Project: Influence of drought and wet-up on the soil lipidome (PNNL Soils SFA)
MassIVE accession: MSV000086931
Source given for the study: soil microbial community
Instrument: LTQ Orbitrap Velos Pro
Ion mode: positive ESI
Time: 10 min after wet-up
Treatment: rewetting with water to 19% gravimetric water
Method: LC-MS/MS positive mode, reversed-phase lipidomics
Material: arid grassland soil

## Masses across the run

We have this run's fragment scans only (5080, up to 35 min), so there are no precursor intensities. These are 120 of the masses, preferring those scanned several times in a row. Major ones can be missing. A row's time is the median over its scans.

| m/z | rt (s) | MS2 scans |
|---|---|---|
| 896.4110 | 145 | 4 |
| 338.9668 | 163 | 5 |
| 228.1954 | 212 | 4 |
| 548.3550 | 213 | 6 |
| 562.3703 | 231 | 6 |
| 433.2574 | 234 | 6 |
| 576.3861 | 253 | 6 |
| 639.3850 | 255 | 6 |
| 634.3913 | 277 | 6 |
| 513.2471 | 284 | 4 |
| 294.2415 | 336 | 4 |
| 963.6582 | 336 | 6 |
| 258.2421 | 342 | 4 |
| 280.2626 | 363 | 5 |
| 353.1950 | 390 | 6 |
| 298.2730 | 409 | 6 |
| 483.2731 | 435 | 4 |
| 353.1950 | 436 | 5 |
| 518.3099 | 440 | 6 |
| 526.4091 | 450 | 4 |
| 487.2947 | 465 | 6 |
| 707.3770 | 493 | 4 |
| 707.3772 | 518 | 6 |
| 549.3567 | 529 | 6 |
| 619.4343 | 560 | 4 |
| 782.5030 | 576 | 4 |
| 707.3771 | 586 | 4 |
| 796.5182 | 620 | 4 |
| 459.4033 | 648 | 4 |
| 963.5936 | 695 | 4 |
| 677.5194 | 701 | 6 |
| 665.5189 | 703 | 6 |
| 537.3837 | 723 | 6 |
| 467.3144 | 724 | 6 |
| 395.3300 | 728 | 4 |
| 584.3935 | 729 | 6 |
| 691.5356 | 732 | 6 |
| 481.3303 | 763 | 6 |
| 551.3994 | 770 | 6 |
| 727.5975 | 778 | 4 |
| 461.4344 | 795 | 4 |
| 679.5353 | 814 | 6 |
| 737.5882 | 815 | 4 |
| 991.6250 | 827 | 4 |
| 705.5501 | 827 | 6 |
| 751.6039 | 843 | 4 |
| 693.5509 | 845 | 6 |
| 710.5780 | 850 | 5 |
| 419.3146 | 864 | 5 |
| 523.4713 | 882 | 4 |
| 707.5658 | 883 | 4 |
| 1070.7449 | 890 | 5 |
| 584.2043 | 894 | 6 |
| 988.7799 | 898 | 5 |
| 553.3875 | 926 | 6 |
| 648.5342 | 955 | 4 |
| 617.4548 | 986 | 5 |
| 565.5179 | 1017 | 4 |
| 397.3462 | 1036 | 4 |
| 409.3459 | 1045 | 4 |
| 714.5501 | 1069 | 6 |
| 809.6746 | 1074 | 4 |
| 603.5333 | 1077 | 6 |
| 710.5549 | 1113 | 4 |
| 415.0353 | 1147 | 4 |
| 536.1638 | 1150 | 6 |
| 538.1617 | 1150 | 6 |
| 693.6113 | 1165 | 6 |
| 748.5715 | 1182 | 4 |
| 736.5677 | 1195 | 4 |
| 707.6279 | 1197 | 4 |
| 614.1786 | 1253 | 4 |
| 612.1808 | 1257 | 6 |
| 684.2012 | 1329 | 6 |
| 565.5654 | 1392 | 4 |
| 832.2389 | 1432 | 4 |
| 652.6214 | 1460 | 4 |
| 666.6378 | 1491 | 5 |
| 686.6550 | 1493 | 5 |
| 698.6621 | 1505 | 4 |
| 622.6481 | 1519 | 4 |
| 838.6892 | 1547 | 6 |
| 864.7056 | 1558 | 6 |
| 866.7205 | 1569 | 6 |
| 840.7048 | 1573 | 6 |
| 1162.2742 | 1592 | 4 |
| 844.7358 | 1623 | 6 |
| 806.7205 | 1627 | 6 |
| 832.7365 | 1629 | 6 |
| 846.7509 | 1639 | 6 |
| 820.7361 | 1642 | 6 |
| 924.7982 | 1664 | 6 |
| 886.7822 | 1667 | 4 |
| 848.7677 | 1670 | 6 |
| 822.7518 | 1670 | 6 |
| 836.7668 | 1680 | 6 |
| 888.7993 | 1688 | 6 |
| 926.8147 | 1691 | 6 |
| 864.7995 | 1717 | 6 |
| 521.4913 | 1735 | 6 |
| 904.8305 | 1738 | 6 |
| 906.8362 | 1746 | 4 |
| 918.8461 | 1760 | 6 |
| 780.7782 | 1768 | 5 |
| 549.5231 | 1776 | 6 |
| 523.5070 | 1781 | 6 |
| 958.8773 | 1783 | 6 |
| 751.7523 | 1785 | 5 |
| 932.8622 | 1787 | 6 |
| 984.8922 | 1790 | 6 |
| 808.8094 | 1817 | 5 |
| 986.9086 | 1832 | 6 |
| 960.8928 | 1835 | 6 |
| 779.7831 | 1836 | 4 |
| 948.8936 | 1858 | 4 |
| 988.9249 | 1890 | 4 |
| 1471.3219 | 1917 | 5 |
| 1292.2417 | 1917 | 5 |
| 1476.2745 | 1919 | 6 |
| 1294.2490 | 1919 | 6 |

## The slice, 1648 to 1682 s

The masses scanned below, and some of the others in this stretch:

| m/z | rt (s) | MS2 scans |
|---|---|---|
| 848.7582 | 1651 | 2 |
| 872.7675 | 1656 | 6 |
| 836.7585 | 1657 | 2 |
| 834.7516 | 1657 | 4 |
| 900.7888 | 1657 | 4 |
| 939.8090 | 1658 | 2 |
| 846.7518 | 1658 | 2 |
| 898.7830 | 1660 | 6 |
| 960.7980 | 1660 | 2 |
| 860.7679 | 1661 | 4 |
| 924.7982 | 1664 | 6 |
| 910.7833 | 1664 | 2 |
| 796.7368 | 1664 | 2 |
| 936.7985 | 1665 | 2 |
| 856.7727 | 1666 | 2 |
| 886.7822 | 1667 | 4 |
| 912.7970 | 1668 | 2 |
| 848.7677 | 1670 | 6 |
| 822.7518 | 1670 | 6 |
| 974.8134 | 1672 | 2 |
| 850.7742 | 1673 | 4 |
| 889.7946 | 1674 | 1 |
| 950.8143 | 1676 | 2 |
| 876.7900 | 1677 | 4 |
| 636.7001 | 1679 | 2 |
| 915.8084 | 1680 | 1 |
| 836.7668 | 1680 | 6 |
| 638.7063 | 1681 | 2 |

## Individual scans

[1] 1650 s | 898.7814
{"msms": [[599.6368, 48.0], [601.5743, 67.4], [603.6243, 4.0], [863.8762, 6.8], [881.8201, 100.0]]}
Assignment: Ion formula probably C57H104NO6+. A better scan would help confirm this.
Peak assignments:
- 601.5743 = C37H77O5+

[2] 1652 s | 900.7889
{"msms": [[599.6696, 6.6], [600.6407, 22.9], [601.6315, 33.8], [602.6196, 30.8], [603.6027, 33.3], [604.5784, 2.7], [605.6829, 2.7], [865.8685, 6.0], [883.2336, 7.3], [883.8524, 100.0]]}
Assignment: The ion is C57H104NO6+. What was isolated is the M+2 isotope of that ion.

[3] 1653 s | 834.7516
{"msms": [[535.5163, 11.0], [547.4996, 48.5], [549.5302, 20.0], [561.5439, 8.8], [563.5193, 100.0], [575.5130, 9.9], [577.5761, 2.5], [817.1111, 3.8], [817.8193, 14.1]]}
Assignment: Ion formula probably C52H100NO6+.

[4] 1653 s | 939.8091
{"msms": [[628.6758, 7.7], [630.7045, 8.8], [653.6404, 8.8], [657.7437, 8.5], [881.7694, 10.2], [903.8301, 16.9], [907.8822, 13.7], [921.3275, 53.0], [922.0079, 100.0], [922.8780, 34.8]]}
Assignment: Ion formula probably C59H107N2O6+. Another ion of the same compound would help confirm this.

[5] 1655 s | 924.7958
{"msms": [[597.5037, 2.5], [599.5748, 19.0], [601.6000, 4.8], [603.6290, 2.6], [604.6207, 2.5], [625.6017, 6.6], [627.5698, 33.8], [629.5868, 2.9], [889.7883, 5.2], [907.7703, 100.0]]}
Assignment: Ion C59H106NO6+, likely [M+NH4]+ of C59H102O6; structure open. Likely class: Glycerolipids. A better scan would help confirm this.
Peak assignments:
- 907.7703 = C59H103O6+ (loss of NH3)
- 627.5698 = C42H75O3+
- 599.5748 = C41H75O2+

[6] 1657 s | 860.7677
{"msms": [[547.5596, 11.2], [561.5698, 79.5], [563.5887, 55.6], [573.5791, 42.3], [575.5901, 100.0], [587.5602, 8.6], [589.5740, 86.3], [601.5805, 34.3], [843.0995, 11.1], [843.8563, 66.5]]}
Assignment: The ion is C54H102NO6+. A better scan would help confirm this.

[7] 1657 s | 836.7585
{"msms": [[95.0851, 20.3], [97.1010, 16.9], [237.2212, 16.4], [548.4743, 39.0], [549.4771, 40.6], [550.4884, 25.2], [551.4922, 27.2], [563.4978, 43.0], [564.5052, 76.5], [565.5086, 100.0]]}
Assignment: The ion is C52H100NO6+. What was isolated is the M+2 isotope of that ion.

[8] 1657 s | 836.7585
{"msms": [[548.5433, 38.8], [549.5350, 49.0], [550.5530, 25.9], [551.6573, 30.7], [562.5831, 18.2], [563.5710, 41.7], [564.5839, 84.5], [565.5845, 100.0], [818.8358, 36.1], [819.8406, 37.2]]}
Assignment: Ion formula probably C52H100NO6+. What was isolated is the M+2 isotope of that ion.

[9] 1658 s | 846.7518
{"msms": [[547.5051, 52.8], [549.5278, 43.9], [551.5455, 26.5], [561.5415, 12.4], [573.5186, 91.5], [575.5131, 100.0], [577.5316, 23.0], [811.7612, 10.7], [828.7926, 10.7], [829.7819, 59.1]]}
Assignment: Ion formula probably C53H100NO6+.

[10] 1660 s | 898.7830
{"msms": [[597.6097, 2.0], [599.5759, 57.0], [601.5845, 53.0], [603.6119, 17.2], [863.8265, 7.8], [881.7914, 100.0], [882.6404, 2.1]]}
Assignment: Ion formula probably C57H104NO6+.

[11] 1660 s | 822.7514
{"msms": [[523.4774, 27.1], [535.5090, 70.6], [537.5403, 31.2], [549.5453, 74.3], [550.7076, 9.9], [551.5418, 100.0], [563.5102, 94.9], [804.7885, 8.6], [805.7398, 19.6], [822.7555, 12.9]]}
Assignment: Ion formula probably C51H100NO6+.

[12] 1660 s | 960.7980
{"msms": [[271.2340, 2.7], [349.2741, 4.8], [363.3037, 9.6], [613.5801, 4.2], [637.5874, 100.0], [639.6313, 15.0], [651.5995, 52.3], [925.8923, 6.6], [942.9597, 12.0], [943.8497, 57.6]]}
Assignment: The ion is C62H106NO6+. A better scan would help confirm this.

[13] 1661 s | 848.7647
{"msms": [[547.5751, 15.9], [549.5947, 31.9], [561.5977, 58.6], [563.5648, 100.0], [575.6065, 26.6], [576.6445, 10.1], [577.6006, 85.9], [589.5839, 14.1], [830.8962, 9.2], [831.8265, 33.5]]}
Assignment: The ion is C53H102NO6+. A better scan would help confirm this.

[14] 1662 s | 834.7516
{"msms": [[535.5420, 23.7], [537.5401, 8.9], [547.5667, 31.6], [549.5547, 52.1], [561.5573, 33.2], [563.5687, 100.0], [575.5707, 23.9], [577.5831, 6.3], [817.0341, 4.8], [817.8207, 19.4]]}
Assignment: Ion formula probably C52H100NO6+.

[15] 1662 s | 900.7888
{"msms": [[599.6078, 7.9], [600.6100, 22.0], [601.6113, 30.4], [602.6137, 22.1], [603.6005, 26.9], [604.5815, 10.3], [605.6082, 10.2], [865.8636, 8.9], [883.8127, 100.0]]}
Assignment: Ion formula probably C57H104NO6+. What was isolated is the M+2 isotope of that ion.

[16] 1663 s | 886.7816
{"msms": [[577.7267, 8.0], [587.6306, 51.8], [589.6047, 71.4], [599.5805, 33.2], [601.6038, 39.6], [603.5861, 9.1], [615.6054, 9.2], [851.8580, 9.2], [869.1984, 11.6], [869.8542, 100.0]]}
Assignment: Ion formula probably C56H104NO6+. A better scan would help confirm this.

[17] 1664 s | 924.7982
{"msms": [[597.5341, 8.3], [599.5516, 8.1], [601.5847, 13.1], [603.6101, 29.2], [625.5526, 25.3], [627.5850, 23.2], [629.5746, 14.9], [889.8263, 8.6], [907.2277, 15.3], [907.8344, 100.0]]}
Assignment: Ion formula probably C59H106NO6+. Some main peaks are unassigned, so the spectrum may be mixed.

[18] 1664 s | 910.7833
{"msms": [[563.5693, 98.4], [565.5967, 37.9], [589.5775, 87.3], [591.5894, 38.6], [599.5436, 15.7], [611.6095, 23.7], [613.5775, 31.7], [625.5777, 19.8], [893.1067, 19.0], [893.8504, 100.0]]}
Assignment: Ion formula probably C58H104NO6+.

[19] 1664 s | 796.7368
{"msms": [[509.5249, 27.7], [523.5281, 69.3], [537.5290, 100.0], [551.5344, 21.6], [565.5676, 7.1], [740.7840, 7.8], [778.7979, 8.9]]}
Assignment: The ion is C49H98NO6+. A better scan would help confirm this.

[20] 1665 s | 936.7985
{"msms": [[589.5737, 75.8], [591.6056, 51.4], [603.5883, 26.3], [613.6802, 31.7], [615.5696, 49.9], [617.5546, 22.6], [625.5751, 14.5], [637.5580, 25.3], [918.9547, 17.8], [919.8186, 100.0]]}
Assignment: Ion formula probably C60H106NO6+.

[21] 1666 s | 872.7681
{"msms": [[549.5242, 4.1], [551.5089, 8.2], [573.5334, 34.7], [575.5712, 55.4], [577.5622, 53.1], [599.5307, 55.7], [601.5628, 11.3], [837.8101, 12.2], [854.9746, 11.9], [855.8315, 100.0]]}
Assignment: Ion formula probably C55H102NO6+.

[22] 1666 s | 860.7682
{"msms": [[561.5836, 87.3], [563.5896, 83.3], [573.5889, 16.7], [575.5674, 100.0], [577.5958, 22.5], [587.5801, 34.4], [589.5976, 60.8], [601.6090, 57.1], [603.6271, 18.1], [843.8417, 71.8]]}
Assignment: Ion formula probably C54H102NO6+. A better scan would help confirm this.

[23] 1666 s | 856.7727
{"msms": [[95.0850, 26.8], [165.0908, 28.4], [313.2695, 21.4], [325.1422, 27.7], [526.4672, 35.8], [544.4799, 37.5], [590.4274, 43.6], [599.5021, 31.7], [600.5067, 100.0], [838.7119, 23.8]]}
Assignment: Ion formula probably C55H102NO5+. A better scan would help confirm this.

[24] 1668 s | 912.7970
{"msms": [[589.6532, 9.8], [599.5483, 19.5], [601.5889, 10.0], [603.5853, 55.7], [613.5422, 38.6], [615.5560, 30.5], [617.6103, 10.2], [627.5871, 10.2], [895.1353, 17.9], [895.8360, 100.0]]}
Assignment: Ion formula probably C58H106NO6+.
Peak assignments:
- 615.5560 = C37H75O6+
- 613.5422 = C40H71NO3+•
- 603.5853 = C44H75+
- 601.5889 = C41H77O2+

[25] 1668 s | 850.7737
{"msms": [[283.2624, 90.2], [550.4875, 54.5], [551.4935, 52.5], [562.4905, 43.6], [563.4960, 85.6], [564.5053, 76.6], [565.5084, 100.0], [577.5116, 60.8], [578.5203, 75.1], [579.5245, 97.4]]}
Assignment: The ion is C53H102NO6+. What was isolated is the M+2 isotope of that ion.

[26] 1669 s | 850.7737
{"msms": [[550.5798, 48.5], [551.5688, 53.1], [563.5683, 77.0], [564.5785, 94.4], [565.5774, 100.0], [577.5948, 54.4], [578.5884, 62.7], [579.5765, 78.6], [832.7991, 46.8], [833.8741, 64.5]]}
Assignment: Ion formula probably C53H102NO6+. What was isolated is the M+2 isotope of that ion.

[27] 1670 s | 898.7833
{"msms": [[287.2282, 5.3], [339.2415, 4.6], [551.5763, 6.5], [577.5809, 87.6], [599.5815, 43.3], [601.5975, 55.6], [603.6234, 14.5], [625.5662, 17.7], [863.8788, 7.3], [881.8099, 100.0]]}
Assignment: Ion formula probably C57H104NO6+.

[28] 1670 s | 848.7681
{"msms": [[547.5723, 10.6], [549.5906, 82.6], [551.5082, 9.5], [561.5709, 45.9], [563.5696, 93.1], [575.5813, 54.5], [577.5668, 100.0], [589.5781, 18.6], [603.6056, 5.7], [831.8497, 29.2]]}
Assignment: Ion formula probably C53H102NO6+.

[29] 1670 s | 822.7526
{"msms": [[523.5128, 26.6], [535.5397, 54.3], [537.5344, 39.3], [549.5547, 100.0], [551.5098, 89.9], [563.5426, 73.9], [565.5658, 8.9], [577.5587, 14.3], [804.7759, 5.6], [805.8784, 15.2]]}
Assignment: Ion formula probably C51H100NO6+.

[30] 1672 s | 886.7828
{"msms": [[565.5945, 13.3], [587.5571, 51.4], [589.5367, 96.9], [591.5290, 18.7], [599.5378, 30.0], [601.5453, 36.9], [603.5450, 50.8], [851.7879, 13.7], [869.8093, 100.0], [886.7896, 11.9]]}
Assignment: Ion formula probably C56H104NO6+.

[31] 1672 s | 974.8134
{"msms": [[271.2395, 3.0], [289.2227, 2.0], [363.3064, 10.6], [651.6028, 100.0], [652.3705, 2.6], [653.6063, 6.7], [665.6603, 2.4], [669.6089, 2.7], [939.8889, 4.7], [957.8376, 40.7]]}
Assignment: Ion formula probably C63H108NO6+.

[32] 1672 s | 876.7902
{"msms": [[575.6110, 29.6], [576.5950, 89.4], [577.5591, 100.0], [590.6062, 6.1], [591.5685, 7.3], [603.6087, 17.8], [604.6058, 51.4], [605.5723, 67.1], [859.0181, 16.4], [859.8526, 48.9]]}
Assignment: Ion formula probably C55H104NO6+. What was isolated is the M+2 isotope of that ion.

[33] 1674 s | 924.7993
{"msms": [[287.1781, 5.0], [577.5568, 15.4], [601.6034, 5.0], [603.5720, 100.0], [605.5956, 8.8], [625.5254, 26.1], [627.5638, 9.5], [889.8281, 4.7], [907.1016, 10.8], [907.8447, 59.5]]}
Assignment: The ion is C59H106NO6+. A better scan would help confirm this.
Peak assignments:
- 577.5568 = C41H71N+•
- 287.1781 = C22H23+

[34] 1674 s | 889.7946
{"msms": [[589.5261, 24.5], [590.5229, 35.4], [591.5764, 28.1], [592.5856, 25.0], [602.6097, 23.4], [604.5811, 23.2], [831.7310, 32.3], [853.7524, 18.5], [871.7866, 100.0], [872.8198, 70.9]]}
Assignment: Ion formula probably C55H105N2O6+. Another ion of the same compound would help confirm this.
Peak assignments:
- 871.7866 = C55H103N2O5+ (loss of H2O)
- 853.7524 = C55H99NO5+•
- 831.7310 = C52H97NO6+•

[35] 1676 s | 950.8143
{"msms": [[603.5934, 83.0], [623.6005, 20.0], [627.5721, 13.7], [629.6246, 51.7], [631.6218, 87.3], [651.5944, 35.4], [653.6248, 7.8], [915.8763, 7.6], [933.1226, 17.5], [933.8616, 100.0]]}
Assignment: Ion formula probably C61H108NO6+.

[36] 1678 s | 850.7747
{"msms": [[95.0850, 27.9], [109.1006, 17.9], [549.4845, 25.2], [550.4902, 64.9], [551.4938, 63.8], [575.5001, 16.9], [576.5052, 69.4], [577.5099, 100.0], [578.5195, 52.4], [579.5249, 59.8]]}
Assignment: The ion is C53H102NO6+. What was isolated is the M+2 isotope of that ion.

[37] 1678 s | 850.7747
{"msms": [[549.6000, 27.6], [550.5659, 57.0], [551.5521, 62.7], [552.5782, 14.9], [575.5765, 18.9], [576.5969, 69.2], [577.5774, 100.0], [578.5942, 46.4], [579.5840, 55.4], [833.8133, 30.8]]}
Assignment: The ion is C53H102NO6+. What was isolated is the M+2 isotope of that ion.

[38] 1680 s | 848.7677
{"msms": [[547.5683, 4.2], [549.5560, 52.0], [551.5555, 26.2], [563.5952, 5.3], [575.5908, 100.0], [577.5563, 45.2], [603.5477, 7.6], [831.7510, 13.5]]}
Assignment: The ion is C53H102NO6+. A better scan would help confirm this.

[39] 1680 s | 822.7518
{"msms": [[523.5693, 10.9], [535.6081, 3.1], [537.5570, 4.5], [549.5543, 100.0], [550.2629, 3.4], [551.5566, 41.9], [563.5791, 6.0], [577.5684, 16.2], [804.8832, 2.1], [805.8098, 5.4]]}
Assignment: Ion formula probably C51H100NO6+. A better scan would help confirm this. Some main peaks are unassigned, so the spectrum may be mixed.

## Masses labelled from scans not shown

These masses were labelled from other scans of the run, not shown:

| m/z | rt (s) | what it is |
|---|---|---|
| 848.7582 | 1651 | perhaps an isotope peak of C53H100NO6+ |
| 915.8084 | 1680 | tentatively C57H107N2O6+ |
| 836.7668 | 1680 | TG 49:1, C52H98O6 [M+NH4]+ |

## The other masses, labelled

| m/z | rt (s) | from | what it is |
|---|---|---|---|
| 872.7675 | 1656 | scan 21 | tentatively C55H102NO6+ |
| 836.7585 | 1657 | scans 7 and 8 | perhaps an isotope peak of C52H100NO6+ |
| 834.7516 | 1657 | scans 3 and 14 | tentatively C52H100NO6+ |
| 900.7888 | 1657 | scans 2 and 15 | perhaps an isotope peak of C57H104NO6+ |
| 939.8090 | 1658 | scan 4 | tentatively C59H107N2O6+ |
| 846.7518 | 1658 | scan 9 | tentatively C53H100NO6+ |
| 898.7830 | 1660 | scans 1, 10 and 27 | tentatively C57H104NO6+ |
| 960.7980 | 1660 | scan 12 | probably C62H106NO6+ |
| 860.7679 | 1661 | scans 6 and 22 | probably C54H102NO6+ |
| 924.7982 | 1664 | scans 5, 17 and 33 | probably C59H102O6 [M+NH4]+ |
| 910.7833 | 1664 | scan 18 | tentatively C58H104NO6+ |
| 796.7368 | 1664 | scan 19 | probably C49H98NO6+ |
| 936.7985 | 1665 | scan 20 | tentatively C60H106NO6+ |
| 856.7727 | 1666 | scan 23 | tentatively C55H102NO5+ |
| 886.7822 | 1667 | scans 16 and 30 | tentatively C56H104NO6+ |
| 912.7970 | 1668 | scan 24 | tentatively C58H106NO6+ |
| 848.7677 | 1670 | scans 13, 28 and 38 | probably C53H102NO6+ |
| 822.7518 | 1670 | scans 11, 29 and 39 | tentatively C51H100NO6+ |
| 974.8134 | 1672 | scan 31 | tentatively C63H108NO6+ |
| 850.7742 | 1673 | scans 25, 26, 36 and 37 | perhaps an isotope peak of C53H102NO6+ |
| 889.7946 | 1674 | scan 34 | tentatively C55H105N2O6+ |
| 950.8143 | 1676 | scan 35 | tentatively C61H108NO6+ |
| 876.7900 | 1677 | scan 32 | perhaps an isotope peak of C55H104NO6+ |
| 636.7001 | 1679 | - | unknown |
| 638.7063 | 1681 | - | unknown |